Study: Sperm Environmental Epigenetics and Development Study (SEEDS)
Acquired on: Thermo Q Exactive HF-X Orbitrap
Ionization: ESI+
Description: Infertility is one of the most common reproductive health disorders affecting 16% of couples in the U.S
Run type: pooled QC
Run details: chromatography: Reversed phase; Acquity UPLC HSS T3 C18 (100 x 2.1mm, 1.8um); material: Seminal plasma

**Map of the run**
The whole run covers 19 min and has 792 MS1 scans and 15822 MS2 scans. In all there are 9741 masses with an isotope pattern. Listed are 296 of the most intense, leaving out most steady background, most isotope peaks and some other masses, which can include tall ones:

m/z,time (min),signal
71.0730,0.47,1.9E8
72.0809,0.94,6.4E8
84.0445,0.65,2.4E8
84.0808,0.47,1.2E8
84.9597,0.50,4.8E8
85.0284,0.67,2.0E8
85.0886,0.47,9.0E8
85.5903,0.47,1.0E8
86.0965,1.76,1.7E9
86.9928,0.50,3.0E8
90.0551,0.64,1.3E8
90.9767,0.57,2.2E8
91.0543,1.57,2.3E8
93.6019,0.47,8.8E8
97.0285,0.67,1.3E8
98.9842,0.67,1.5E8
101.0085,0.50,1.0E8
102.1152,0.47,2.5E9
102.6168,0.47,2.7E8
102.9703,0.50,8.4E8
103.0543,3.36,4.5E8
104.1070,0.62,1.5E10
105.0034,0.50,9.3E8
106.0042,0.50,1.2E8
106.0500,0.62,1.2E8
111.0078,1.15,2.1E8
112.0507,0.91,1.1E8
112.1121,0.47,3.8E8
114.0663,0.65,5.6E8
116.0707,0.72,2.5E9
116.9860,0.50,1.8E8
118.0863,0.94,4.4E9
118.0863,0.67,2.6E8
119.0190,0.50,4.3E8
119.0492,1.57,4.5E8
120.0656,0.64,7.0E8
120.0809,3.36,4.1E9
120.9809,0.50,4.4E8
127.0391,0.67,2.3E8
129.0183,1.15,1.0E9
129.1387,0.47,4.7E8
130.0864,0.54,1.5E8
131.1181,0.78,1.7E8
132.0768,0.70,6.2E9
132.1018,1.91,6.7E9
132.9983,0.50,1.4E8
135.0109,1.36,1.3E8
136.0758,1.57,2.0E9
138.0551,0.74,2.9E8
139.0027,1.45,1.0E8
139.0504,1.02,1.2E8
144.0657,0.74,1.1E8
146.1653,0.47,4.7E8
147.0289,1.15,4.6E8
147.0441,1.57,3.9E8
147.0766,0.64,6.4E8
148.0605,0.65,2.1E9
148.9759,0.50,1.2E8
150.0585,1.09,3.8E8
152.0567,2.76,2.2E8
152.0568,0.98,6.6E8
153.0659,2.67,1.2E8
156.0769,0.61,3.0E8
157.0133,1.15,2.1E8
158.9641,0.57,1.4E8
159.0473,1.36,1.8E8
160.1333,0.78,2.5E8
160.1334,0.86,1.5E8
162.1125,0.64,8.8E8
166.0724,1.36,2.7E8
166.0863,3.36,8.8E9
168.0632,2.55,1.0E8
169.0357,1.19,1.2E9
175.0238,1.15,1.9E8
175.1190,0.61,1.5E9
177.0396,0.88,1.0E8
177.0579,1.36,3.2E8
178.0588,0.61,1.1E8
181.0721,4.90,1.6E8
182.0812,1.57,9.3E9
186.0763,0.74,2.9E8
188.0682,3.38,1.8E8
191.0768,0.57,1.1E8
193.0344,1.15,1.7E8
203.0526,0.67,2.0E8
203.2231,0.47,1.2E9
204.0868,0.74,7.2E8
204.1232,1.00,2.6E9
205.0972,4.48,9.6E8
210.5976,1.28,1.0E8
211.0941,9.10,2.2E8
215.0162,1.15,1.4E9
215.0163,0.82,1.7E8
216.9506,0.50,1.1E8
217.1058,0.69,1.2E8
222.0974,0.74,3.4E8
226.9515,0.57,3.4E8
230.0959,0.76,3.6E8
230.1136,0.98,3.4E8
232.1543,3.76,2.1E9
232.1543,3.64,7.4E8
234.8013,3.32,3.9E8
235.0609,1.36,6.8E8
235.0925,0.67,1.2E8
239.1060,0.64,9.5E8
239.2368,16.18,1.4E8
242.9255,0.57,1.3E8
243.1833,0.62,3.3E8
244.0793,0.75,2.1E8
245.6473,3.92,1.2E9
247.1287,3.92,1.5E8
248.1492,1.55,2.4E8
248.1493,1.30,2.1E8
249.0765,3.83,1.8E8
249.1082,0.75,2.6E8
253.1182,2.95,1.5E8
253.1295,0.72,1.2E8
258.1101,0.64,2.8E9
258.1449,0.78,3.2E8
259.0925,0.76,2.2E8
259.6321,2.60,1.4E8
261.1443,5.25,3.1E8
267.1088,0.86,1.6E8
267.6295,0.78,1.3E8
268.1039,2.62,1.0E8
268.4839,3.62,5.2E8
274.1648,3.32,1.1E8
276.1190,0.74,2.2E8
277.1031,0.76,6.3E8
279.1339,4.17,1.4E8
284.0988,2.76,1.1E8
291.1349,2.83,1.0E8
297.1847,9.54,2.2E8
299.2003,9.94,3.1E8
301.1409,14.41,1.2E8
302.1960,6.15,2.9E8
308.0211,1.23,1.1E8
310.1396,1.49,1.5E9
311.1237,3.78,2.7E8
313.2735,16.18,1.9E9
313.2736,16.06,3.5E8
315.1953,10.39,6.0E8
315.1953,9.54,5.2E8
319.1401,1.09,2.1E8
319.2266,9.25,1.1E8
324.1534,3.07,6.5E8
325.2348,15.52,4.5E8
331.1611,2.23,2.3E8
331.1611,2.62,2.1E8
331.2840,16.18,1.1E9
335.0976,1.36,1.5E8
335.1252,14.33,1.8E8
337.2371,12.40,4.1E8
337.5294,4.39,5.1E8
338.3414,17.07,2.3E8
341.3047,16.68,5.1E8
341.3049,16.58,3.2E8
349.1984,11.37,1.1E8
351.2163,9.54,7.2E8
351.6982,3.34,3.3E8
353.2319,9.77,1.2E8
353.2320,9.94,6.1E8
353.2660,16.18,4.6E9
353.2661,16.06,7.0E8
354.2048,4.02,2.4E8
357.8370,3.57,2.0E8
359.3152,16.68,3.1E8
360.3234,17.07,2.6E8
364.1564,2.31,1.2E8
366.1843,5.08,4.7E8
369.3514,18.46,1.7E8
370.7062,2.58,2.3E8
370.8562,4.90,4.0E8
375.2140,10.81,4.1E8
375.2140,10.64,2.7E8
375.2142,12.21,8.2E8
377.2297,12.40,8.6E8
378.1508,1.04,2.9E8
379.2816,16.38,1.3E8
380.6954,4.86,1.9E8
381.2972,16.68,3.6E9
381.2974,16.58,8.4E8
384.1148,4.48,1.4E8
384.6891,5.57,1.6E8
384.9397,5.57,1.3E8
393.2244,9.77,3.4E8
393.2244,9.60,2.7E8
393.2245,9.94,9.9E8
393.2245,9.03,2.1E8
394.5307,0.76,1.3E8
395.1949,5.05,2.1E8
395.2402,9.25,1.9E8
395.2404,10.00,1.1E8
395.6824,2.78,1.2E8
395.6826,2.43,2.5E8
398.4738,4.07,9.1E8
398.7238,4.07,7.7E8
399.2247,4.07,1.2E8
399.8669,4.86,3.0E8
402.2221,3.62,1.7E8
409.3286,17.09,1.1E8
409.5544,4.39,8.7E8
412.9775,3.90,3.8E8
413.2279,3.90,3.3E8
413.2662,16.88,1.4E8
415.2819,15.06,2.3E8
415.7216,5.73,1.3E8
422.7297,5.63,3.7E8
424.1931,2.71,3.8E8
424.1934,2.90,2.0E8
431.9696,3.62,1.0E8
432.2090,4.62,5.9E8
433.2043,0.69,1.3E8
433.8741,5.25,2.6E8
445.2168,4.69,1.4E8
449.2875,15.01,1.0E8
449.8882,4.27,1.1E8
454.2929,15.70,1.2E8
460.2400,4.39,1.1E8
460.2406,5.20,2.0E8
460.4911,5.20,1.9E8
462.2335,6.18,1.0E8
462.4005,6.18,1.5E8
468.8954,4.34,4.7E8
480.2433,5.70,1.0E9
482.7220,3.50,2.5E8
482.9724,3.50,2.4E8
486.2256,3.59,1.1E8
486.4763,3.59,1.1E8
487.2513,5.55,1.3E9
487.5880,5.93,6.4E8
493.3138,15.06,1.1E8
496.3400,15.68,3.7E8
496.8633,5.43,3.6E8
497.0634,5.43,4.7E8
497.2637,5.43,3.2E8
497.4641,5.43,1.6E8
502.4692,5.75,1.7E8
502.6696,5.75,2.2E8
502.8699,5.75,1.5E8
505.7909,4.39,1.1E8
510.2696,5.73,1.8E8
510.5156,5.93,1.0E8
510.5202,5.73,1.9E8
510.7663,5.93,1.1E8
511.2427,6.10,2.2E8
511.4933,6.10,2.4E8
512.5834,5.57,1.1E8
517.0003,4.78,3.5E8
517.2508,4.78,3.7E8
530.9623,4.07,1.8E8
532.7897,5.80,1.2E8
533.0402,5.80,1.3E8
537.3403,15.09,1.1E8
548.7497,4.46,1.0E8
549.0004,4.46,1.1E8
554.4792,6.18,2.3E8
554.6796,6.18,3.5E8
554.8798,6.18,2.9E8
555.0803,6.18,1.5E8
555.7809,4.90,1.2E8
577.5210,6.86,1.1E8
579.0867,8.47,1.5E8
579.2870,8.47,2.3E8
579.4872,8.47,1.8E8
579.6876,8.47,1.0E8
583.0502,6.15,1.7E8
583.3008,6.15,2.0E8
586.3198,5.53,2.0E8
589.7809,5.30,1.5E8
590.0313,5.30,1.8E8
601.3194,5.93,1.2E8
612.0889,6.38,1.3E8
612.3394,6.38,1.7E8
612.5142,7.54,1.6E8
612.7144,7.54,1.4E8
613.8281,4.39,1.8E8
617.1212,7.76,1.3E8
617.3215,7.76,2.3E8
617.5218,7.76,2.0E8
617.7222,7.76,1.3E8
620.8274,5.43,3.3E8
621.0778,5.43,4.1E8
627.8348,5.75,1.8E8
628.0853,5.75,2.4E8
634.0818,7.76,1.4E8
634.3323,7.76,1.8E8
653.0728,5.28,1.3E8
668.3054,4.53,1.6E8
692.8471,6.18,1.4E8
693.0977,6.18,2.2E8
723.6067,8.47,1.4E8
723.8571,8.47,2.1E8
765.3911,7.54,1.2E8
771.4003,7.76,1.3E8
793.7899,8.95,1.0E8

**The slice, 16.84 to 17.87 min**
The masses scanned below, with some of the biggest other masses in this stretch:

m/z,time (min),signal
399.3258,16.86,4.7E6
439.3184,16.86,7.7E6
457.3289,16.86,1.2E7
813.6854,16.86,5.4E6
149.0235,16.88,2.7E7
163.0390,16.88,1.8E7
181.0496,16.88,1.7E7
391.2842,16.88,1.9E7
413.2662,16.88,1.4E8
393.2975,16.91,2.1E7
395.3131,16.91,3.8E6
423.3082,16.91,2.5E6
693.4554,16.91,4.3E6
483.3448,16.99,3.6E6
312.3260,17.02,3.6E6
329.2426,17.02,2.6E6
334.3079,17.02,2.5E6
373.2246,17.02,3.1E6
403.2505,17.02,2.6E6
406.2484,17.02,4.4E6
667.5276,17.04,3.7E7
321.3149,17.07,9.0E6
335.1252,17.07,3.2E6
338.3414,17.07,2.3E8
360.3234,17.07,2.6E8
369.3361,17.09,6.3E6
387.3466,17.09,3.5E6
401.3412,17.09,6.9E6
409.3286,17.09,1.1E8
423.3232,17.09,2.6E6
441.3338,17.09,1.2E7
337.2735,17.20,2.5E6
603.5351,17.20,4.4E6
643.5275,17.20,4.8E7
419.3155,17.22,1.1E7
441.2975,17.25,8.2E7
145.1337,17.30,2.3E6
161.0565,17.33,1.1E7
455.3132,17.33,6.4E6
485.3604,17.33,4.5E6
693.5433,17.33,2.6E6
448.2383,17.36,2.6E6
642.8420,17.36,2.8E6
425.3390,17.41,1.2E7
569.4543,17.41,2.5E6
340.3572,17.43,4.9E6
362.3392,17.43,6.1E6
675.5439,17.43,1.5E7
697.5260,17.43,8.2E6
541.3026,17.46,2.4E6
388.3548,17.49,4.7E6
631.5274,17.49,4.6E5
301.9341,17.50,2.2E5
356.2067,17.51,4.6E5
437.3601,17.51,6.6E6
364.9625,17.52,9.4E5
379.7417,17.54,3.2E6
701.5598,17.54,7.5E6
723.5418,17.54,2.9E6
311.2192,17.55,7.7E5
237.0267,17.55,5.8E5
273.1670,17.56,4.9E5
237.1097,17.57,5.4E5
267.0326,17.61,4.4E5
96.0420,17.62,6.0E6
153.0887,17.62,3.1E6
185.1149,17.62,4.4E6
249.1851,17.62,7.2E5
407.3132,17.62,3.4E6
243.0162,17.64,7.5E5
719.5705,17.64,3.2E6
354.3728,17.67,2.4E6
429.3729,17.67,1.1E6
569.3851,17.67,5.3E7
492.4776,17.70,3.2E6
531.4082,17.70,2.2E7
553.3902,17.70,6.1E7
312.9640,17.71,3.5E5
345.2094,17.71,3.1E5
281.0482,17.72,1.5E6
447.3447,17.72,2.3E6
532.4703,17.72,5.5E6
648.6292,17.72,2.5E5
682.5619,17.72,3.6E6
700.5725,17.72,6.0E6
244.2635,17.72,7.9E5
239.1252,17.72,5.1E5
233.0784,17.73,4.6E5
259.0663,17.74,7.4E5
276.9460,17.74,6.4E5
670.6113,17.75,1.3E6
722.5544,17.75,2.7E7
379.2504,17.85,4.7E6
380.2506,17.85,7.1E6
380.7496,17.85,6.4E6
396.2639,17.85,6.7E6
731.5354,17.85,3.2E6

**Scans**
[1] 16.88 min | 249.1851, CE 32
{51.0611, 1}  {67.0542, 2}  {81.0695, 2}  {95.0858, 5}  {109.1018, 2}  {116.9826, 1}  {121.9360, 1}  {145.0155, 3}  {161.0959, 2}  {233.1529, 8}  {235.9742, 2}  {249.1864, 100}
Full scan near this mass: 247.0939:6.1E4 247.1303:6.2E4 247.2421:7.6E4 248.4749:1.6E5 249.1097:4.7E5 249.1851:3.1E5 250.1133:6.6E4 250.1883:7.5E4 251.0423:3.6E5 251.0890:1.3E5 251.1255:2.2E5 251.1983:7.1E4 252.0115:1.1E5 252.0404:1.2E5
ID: Ion formula C16H25O2+; adduct and structure open. Confidence 0.94.
Assigned peaks:
67.0542: C5H7+
81.0695: C6H9+
95.0858: C7H11+
109.1018: C8H13+
161.0959: C11H13O+ (loss of C5H12O)
233.1529: C15H21O2+ (loss of CH4)
249.1864: C16H25O2+ precursor

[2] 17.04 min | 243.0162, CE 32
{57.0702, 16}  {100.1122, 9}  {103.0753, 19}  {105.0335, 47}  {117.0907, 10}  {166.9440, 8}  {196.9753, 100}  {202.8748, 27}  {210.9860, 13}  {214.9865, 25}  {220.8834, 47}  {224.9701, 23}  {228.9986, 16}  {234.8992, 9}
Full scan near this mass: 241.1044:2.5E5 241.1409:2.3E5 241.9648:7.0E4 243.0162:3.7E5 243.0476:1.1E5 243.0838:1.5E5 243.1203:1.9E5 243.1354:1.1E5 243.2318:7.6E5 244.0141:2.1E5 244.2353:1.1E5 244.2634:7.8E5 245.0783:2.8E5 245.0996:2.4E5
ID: Reads as inorganic or metal-containing ion. Confidence 0.80. The spectrum may be mixed.

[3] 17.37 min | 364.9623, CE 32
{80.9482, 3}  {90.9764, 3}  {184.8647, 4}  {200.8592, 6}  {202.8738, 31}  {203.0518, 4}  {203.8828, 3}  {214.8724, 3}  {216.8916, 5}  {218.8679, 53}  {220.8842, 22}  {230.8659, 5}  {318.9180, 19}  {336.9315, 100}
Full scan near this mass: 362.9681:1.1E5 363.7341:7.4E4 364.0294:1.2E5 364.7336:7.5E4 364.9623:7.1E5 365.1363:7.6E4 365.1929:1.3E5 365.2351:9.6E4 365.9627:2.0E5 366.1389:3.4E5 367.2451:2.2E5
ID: Reads as inorganic or metal-containing ion. Confidence 0.80.

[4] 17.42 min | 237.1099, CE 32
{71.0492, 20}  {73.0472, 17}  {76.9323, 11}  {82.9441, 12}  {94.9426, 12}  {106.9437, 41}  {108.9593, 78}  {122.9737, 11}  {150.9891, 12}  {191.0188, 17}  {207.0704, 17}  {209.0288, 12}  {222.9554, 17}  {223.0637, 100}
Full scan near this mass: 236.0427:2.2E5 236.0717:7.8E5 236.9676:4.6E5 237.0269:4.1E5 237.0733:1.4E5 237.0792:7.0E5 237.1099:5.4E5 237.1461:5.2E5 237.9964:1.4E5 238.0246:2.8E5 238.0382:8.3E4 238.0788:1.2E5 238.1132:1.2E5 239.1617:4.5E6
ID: Reads as siloxane background ion. A better scan would help confirm this. Confidence 0.93. The spectrum may be mixed.

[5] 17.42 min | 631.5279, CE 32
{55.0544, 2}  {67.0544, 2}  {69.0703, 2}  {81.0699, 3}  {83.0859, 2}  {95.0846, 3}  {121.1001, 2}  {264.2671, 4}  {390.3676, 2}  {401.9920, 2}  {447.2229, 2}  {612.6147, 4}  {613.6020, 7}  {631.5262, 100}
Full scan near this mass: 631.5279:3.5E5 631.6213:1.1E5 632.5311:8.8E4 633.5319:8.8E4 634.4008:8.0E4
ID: Low-mass fragments fit 83.0859 C6H11+, 81.0699 C6H9+, 69.0703 C5H9+, 67.0544 C5H7+, 55.0544 C4H7+. No confident formula. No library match.

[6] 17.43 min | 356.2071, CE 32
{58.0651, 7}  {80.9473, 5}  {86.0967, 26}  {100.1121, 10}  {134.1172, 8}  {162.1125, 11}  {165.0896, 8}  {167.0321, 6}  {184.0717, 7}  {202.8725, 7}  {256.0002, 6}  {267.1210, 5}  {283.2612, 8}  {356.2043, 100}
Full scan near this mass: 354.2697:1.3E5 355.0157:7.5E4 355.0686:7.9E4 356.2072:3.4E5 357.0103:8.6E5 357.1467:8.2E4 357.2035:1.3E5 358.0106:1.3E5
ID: Low-mass fragments fit 162.1125 C7H16NO3+, 134.1172 C6H16NO2+, 100.1121 C6H14N+, 86.0967 C5H12N+, 58.0651 C3H8N+. Ranked ion formulas (unconfirmed): C18H30NO6+ 0.23. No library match.

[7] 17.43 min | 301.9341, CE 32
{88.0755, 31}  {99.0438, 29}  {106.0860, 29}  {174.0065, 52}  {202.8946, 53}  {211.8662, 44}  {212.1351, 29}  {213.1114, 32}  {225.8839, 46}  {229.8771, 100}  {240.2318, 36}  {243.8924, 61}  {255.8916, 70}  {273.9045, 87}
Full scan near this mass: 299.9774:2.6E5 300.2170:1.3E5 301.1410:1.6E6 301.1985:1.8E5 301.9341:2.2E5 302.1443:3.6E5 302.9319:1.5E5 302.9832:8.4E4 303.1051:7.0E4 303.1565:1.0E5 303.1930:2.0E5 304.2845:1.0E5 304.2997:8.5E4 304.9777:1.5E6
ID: Reads as inorganic or metal-containing ion. Confidence 0.80. The spectrum may be mixed.

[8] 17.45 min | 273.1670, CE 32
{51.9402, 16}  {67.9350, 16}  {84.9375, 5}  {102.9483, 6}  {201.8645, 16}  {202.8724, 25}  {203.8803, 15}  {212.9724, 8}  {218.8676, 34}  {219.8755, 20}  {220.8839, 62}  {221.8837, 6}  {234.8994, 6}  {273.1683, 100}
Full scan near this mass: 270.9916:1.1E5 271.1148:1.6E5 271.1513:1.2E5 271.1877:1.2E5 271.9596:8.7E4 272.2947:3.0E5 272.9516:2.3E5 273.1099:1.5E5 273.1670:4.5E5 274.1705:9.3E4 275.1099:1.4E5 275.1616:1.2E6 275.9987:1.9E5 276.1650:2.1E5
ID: Reads as inorganic or metal-containing ion. Confidence 0.80.

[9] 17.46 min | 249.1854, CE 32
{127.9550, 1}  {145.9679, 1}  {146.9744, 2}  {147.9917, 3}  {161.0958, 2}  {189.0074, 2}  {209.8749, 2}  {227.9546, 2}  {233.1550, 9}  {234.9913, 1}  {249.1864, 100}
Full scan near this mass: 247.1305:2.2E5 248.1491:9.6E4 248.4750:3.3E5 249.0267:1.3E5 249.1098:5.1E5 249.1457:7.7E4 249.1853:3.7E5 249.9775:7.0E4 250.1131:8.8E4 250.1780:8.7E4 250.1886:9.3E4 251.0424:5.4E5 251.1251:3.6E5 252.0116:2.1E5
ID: Ion formula C16H25O2+; adduct and structure open. A better scan would help confirm this. The spectrum may be mixed.

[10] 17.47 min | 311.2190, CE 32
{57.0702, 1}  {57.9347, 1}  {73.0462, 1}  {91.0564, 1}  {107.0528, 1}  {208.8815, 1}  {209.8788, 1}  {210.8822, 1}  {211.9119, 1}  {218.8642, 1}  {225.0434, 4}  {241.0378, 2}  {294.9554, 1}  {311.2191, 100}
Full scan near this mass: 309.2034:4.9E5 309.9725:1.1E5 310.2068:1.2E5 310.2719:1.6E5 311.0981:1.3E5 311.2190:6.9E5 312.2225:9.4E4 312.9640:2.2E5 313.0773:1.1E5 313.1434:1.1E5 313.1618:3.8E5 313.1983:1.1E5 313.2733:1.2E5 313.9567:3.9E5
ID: Probably not a sample metabolite as such: magnesium adduct ion, MgC18H32ONa+. A better scan would help confirm this. Confidence 0.95.

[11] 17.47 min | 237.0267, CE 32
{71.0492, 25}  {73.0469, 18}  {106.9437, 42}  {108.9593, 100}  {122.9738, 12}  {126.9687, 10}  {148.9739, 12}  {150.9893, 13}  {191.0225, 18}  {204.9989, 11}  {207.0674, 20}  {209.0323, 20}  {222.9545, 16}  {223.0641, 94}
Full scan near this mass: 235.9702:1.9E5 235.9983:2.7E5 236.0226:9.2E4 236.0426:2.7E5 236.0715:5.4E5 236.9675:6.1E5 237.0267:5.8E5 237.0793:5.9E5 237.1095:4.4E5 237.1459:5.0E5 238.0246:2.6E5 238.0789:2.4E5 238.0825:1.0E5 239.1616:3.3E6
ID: Low-mass fragments fit 71.0492 C4H7O+. No confident formula. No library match. The spectrum may be mixed.

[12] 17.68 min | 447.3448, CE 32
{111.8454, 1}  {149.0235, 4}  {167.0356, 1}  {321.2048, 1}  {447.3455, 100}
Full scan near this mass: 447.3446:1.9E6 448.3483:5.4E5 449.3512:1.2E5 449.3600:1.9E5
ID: C26H48NaO4+; most likely C26H48O4 as [M+Na]+. No structure assigned.

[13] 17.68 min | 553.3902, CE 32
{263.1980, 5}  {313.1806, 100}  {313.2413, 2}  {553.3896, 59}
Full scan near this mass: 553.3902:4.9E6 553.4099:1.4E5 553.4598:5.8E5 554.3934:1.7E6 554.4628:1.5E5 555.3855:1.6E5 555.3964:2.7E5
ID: Tentative composition C30H58NaO5S+. A better scan would help confirm this. Confidence 0.69.
Assigned peaks:
263.1980: C15H28NaO2+
313.1806: C15H30NaO3S+
553.3896: C30H58NaO5S+ precursor
Possible structures for C30H58O5S [M+Na]+ (probability):
24% Didodecyl 3,3'-sulphinylbispropionate, CCCCCCCCCCCCOC(=O)CC[S+]([O-])CCC(=O)OCCCCCCCCCCCC
76% none of these

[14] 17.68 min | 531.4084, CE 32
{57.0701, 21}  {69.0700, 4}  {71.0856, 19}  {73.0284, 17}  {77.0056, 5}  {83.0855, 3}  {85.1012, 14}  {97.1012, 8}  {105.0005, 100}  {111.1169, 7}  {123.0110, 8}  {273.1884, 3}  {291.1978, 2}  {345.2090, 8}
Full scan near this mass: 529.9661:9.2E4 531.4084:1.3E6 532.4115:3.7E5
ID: [M+H]+ of C30H58O5S; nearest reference O=C(CCSCCC(=O)OCCCCCCC(O)CCCCC)OCCCCCCCCCCCC, or a close isomer. Chain isomers are possible. Class: Organic acids and derivatives > Carboxylic acids and derivatives.
Assigned peaks:
71.0856: C5H11+
73.0284: C3H5O2+
77.0056: C2H5OS+
83.0855: C6H11+
85.1012: C6H13+
97.1012: C7H13+
105.0005: C3H5O2S+
111.1169: C8H15+
123.0110: C3H7O3S+
273.1884: C15H29O2S+
345.2090: C18H33O4S+

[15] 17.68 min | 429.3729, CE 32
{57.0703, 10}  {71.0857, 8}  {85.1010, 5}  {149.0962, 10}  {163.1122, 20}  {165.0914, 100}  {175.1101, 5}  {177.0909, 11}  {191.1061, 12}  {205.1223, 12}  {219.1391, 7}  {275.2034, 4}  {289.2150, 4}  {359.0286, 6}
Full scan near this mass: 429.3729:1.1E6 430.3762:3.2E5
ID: Ranked ion formulas (unconfirmed): C29H49O2+ 0.90. Assuming C29H49O2+: peaks explained: 219.1391 C14H19O2+, 205.1223 C13H17O2+, 191.1061 C12H15O2+, 177.0909 C11H13O2+, 165.0914 C10H13O2+, 163.1122 C11H15O+, 149.0962 C10H13O+, 85.1010 C6H13+, 71.0857 C5H11+, 57.0703 C4H9+. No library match.

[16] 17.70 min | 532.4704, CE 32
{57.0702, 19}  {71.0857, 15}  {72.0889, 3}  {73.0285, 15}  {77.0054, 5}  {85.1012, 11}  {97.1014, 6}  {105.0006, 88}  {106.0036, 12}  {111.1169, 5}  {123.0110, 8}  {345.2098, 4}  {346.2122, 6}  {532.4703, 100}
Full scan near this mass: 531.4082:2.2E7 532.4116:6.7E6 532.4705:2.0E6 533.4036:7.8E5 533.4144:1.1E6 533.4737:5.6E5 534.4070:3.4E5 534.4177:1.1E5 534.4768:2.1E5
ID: Ion formula C32H63NNaO3+; adduct and structure open. This ion alone may not settle the call. The spectrum may be mixed.

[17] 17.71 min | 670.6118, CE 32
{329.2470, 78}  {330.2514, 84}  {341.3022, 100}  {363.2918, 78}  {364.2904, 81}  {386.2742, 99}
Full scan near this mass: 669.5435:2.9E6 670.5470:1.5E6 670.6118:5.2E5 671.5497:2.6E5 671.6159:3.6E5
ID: Ion formula C42H81NNaO3+; adduct and structure open. This ion alone may not settle the call. The spectrum may be mixed.

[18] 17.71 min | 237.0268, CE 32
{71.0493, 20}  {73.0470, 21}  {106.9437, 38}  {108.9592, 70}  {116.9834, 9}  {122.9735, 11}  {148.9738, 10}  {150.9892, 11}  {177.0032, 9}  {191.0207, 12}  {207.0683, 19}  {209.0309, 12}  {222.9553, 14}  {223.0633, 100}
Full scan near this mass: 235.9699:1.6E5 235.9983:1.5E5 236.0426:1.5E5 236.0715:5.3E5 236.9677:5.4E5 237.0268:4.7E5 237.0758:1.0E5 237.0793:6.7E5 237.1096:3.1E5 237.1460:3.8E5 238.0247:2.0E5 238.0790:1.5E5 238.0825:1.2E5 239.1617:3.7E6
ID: Low-mass fragments fit 71.0493 C4H7O+. No confident formula. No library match. The spectrum may be mixed.

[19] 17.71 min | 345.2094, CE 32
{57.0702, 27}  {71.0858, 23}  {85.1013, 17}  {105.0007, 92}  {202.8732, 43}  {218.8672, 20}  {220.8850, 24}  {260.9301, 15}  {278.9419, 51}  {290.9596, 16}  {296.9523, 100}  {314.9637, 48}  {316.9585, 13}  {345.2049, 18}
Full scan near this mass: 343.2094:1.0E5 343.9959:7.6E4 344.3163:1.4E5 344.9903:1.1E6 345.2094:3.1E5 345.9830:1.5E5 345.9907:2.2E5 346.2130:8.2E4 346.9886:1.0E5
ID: Low-mass fragments fit 85.1013 C6H13+, 71.0858 C5H11+, 57.0702 C4H9+. No confident formula. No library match. The spectrum may be mixed.

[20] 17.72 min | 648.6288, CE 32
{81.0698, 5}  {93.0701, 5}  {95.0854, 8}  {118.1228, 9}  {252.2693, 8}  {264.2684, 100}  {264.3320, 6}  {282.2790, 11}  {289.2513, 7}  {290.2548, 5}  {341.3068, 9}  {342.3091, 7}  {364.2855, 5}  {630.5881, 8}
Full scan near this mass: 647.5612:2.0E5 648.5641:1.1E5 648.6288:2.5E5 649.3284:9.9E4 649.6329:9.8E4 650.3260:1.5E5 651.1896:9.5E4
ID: Lipid: Cer 18:1;O2/24:1 (C42H81NO3, [M+H]+).
Assigned peaks:
81.0698: C6H9+
93.0701: C7H9+
95.0854: C7H11+
118.1228: C6H16NO+
252.2693: C17H34N+
264.2684: C18H34N+
282.2790: C18H36NO+

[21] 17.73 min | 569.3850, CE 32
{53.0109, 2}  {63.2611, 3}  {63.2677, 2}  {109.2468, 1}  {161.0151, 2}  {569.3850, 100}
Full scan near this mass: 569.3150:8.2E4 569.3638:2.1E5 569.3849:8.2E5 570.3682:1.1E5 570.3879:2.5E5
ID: Ion formula C30H58NaO6S+; adduct and structure open. This ion alone may not settle the call.

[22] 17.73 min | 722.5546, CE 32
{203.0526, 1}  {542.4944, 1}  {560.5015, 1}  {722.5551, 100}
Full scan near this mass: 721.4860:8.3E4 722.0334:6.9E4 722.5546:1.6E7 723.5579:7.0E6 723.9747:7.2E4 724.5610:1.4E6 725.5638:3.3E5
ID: C40H77NNaO8+; most likely C40H77NO8 as [M+Na]+. No structure assigned. Confidence 0.93. Likely class: Sphingolipids.
Assigned peaks:
203.0526: C6H12NaO6+
560.5015: C34H67NNaO3+
722.5551: C40H77NNaO8+ precursor

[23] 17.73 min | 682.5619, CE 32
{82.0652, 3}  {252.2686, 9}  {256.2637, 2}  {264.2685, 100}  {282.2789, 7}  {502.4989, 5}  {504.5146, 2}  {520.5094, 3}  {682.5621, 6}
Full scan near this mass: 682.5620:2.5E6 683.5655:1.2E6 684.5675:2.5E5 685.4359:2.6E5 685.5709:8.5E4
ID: Probably HexCer 34:1;O2, C40H77NO8, as [M+H-H2O]+. Confidence 0.81.
Assigned peaks:
252.2686: C17H34N+
264.2685: C18H34N+
282.2789: C18H36NO+
502.4989: C34H64NO+
682.5621: C40H76NO7+ precursor

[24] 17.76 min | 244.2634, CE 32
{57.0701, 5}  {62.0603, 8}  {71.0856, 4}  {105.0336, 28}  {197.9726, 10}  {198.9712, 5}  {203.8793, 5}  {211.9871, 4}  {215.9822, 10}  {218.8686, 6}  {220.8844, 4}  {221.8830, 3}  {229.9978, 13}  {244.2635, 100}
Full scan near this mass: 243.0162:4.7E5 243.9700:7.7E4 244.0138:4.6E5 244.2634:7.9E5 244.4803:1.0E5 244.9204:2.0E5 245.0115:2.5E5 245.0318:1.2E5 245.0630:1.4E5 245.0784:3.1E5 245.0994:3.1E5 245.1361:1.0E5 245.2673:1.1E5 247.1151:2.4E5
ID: C15H34NO+; most likely C15H33NO as [M+H]+. No structure assigned. The spectrum may be mixed.

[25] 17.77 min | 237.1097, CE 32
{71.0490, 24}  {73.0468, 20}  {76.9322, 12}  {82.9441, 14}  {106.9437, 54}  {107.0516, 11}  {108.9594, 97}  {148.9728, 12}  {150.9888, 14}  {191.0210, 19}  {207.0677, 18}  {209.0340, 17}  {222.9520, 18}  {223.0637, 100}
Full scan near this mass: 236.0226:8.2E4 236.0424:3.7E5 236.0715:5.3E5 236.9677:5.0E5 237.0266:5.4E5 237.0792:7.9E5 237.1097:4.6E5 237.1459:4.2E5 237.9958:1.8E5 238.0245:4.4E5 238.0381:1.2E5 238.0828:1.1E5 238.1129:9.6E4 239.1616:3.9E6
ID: Reads as siloxane background ion. A better scan would help confirm this. Confidence 0.93. The spectrum may be mixed.

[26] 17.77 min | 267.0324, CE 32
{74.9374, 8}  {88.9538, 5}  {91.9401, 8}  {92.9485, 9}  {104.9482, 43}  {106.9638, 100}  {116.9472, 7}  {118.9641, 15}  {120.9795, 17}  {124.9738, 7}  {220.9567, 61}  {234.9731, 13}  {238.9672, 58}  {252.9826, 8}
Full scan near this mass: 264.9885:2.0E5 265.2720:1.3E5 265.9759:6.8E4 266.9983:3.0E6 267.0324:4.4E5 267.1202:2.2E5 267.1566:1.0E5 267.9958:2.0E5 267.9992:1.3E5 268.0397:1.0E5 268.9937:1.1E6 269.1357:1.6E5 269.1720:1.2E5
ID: Reads as inorganic or metal-containing ion. Confidence 0.80. The spectrum may be mixed.

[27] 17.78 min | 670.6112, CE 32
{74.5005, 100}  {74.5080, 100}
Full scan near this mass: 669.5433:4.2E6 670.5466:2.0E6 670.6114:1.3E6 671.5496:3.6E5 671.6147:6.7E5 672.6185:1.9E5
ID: Elutes with scan 20, and the two masses fit one molecule, C42H81NO3, as [M+H]+ there and [M+Na]+ here. So this ion is probably C42H81NNaO3+.

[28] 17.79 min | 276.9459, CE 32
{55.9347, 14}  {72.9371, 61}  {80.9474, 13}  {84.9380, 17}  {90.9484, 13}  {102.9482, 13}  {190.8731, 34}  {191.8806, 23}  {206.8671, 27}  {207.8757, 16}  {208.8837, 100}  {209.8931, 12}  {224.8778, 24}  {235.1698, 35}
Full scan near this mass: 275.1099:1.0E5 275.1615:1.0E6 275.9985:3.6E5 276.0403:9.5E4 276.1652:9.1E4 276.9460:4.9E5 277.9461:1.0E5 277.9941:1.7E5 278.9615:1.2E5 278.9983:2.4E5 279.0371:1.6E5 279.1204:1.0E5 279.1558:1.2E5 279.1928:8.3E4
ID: Reads as inorganic or metal-containing ion. Confidence 0.80.

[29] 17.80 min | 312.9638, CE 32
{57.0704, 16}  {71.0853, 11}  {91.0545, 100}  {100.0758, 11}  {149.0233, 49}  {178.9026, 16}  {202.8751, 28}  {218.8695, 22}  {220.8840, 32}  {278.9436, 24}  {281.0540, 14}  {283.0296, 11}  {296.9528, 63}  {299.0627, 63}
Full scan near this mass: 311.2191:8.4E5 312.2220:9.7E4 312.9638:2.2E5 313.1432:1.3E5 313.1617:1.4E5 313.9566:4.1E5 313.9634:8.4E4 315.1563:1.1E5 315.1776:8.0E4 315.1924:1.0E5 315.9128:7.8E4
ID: Low-mass fragments fit 100.0758 C5H10NO+, 91.0545 C7H7+, 71.0853 C5H11+, 57.0704 C4H9+. No confident formula. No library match. The spectrum may be mixed.

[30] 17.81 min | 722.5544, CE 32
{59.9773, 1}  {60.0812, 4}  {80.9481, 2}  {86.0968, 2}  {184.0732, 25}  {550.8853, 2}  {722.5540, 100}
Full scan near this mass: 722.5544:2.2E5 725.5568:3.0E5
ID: Low-mass fragments fit 86.0968 C5H12N+, 60.0812 C3H10N+. Ranked ion formulas (unconfirmed): C40H77NNaO8+ 0.20. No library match.

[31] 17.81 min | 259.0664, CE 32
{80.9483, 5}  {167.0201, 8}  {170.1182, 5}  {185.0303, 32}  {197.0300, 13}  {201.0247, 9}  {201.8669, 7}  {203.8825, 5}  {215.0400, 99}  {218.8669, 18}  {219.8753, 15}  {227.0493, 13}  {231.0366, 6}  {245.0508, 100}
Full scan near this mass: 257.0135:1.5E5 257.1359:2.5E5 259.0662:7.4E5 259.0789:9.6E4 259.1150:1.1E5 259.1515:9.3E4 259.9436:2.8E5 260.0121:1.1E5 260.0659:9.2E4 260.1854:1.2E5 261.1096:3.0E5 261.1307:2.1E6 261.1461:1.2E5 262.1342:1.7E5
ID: Ranked ion formulas (unconfirmed): C8H19O5S2+ 0.09. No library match.

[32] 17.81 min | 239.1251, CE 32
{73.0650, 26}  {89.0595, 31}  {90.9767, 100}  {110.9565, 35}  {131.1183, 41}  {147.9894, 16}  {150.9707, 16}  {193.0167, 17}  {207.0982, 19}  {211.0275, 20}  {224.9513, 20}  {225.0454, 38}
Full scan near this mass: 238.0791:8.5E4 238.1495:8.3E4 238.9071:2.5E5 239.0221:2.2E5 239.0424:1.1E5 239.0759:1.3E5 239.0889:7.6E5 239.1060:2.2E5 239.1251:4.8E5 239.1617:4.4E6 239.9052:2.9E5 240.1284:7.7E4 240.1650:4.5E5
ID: Low-mass fragments fit 131.1183 C6H15N2O+, 89.0595 C4H9O2+, 73.0650 C4H9O+. No confident formula. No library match. The spectrum may be mixed.

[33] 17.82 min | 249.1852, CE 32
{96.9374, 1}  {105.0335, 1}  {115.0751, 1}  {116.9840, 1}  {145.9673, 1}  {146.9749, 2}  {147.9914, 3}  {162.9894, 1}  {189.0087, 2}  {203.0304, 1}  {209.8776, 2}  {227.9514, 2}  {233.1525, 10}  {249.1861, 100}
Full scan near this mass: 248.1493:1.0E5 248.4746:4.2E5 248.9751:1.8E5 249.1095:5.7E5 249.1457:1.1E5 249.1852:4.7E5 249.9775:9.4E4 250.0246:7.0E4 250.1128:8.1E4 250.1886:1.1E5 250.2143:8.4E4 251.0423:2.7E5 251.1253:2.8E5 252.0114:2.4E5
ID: Low-mass fragments fit 115.0751 C6H11O2+. No confident formula. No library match. The spectrum may be mixed.

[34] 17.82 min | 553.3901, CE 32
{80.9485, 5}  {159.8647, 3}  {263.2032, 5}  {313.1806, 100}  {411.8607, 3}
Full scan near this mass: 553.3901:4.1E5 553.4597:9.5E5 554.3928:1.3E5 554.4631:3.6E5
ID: Appears at about the same time as scan 14, and together they fit one molecule, C30H58O5S, as [M+H]+ there and [M+Na]+ here. The ion is then C30H58NaO5S+.
Assigned peaks:
263.2032: C14H31O2S+
313.1806: C15H30NaO3S+
Possible structures for C30H58O5S [M+Na]+ (probability):
24% Didodecyl 3,3'-sulphinylbispropionate, CCCCCCCCCCCCOC(=O)CC[S+]([O-])CCC(=O)OCCCCCCCCCCCC
76% none of these

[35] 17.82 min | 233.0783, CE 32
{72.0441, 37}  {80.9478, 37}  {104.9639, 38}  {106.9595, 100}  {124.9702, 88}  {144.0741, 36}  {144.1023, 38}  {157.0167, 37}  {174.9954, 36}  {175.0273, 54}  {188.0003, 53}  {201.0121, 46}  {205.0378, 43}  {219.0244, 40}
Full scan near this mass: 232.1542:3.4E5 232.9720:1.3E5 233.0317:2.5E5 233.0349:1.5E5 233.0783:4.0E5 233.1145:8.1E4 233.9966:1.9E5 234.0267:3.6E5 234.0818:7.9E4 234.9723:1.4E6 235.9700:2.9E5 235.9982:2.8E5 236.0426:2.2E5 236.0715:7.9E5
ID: Low-mass fragments fit 72.0441 C3H6NO+. No confident formula. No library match. The spectrum may be mixed.

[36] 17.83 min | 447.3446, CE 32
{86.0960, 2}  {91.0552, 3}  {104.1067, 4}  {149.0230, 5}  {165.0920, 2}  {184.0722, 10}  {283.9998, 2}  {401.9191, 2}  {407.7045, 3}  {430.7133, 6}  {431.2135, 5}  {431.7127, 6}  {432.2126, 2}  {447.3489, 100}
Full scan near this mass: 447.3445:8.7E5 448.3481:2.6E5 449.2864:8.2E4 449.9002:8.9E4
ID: Low-mass fragments fit 104.1067 C5H14NO+, 86.0960 C5H12N+. No confident formula. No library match.

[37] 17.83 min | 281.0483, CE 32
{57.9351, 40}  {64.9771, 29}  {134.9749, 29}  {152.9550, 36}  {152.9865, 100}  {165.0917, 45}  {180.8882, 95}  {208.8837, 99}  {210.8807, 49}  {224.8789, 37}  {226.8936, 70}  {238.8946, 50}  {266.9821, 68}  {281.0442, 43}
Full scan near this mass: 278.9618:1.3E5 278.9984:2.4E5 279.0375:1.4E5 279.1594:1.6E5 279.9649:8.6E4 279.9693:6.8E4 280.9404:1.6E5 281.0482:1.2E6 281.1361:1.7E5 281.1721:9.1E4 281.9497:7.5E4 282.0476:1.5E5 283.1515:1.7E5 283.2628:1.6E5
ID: Reads as inorganic or metal-containing ion. Confidence 0.80.

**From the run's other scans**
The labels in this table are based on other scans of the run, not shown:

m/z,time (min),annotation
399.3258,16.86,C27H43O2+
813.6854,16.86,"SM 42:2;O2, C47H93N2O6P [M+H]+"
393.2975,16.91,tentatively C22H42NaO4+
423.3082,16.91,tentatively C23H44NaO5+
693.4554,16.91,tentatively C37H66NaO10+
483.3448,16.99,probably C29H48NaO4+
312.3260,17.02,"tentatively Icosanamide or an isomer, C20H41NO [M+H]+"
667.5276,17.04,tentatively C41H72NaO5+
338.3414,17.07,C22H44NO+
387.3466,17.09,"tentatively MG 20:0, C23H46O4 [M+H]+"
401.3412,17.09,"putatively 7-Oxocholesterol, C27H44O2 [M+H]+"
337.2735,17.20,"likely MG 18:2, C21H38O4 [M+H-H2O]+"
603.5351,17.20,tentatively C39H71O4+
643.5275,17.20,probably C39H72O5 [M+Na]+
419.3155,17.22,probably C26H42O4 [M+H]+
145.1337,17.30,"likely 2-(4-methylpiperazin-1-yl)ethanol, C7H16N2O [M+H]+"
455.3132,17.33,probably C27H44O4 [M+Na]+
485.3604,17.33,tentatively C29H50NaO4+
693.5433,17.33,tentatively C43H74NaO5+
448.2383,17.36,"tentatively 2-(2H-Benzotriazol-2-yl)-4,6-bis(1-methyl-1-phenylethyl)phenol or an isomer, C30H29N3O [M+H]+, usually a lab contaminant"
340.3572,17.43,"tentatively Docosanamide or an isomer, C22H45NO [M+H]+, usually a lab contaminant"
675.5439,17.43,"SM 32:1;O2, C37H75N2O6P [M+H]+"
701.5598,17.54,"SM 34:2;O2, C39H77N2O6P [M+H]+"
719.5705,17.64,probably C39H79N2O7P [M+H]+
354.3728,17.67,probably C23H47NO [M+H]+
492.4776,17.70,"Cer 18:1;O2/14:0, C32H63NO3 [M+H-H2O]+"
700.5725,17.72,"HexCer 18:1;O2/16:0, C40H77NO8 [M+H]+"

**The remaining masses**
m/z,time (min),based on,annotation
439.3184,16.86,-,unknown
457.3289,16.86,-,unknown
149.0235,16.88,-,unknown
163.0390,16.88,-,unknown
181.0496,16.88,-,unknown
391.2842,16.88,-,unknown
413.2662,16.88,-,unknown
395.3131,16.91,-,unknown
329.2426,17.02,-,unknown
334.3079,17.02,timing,probably [M+Na]+ of the molecule that gives 312.3260 (tentatively Icosanamide or an isomer)
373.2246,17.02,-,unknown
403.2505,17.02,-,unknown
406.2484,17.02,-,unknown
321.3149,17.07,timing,probably [M+H-NH3]+ of the molecule that gives 338.3414 (C22H43NO)
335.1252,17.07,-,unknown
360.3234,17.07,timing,probably [M+Na]+ of the molecule that gives 338.3414 (C22H43NO)
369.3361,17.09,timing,probably [M+H-H2O]+ of the molecule that gives 387.3466 (tentatively MG 20:0)
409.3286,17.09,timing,probably [M+Na]+ of the molecule that gives 387.3466 (tentatively MG 20:0)
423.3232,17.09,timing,probably [M+Na]+ of the molecule that gives 401.3412 (putatively 7-Oxocholesterol)
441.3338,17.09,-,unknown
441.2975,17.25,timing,probably [M+Na]+ of the molecule that gives 419.3155 (C26H42O4)
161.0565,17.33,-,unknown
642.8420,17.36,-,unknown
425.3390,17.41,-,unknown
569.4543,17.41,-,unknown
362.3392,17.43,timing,"probably [M+Na]+ of the molecule that gives 340.3572 (tentatively Docosanamide or an isomer), usually a lab contaminant"
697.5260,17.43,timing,probably [M+Na]+ of the molecule that gives 675.5439 (SM 32:1;O2)
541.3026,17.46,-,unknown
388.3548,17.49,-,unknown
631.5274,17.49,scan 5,unknown
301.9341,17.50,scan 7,probably an inorganic or metal-containing ion
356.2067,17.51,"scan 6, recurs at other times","unknown (perhaps background, or a peak's tail)"
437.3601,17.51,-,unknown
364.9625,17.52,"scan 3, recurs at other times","probably an inorganic or metal-containing ion (perhaps background, or a peak's tail)"
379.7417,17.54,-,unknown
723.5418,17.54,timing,probably [M+Na]+ of the molecule that gives 701.5598 (SM 34:2;O2)
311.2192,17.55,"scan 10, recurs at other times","probably a magnesium adduct ion (perhaps background, or a peak's tail)"
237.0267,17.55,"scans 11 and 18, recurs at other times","unknown (perhaps background, or a peak's tail)"
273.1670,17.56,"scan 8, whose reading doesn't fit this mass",unknown
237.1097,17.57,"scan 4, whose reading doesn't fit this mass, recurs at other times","unknown (perhaps background, or a peak's tail)"
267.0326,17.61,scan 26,probably an inorganic or metal-containing ion
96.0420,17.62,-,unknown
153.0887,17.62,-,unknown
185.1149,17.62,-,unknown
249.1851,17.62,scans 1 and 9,C16H25O2+
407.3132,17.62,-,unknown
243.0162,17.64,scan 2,probably an inorganic or metal-containing ion
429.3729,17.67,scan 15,unknown
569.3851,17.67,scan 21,probably C30H58NaO6S+
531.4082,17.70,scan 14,"tentatively CCCCCCCCCCCCOC(=O)CCSCCC(=O)OCCCCCCC(O)CCCCC or an isomer, C30H58O5S [M+H]+, usually a lab contaminant"
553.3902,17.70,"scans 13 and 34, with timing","probably [M+Na]+ of the molecule that gives 531.4082 (tentatively CCCCCCCCCCCCOC(=O)CCSCCC(=O)OCCCCCCC(O)CCCCC or an isomer), usually a lab contaminant"
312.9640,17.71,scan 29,unknown
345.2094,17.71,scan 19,unknown
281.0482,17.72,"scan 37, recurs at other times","probably an inorganic or metal-containing ion (perhaps background, or a peak's tail)"
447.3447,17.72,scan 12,probably C26H48O4 [M+Na]+
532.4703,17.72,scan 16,probably C32H63NNaO3+ (the spectrum may be mixed)
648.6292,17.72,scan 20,"Cer 18:1;O2/24:1, C42H81NO3 [M+H]+"
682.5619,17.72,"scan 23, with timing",probably [M+H-H2O]+ of the molecule that gives 700.5725 (HexCer 18:1;O2/16:0)
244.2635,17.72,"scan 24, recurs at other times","probably C15H33NO [M+H]+ (the spectrum may be mixed) (perhaps background, or a peak's tail)"
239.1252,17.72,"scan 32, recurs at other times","unknown (perhaps background, or a peak's tail)"
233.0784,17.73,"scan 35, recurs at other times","unknown (perhaps background, or a peak's tail)"
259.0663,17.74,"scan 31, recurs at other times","unknown (perhaps background, or a peak's tail)"
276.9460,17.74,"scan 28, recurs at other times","probably an inorganic or metal-containing ion (perhaps background, or a peak's tail)"
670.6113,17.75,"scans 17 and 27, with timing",probably [M+Na]+ of the molecule that gives 648.6292 (Cer 18:1;O2/24:1)
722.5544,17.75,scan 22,probably C40H77NO8 [M+Na]+
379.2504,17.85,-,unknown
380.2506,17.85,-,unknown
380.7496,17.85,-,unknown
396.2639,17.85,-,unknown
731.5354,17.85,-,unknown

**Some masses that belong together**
- At 17.02 min, 2 masses probably come from one molecule, tentatively Icosanamide or an isomer (C20H41NO): 312.3260 [M+H]+ and 334.3079 [M+Na]+.
- At 17.07 min, 3 masses probably come from one molecule, C22H43NO: 338.3414 [M+H]+, 360.3234 [M+Na]+ and 321.3149 [M+H-NH3]+.
- At 17.09 min, 2 masses probably come from one molecule, putatively 7-Oxocholesterol (C27H44O2): 401.3412 [M+H]+ and 423.3232 [M+Na]+.
- At 17.09 min, 3 masses probably come from one molecule, tentatively MG 20:0 (C23H46O4): 387.3466 [M+H]+, 409.3286 [M+Na]+ and 369.3361 [M+H-H2O]+.
- At 17.22 min, 2 masses probably come from one molecule, C26H42O4: 419.3155 [M+H]+ and 441.2975 [M+Na]+.
- At 17.43 min, 2 masses probably come from one molecule, SM 32:1;O2 (C37H75N2O6P): 675.5439 [M+H]+ and 697.5260 [M+Na]+.
- At 17.43 min, 2 masses probably come from one molecule, tentatively Docosanamide or an isomer (C22H45NO), usually a lab contaminant: 340.3572 [M+H]+ and 362.3392 [M+Na]+.
- At 17.54 min, 2 masses probably come from one molecule, SM 34:2;O2 (C39H77N2O6P): 701.5598 [M+H]+ and 723.5418 [M+Na]+.
- At 17.70 min, 2 masses probably come from one molecule, tentatively CCCCCCCCCCCCOC(=O)CCSCCC(=O)OCCCCCCC(O)CCCCC or an isomer (C30H58O5S), usually a lab contaminant: 531.4082 [M+H]+ and 553.3902 [M+Na]+.
- At 17.72 min, 2 masses probably come from one molecule, Cer 18:1;O2/24:1 (C42H81NO3): 648.6292 [M+H]+ and 670.6113 [M+Na]+.
- At 17.72 min, 2 masses probably come from one molecule, HexCer 18:1;O2/16:0 (C40H77NO8): 700.5725 [M+H]+ and 682.5619 [M+H-H2O]+.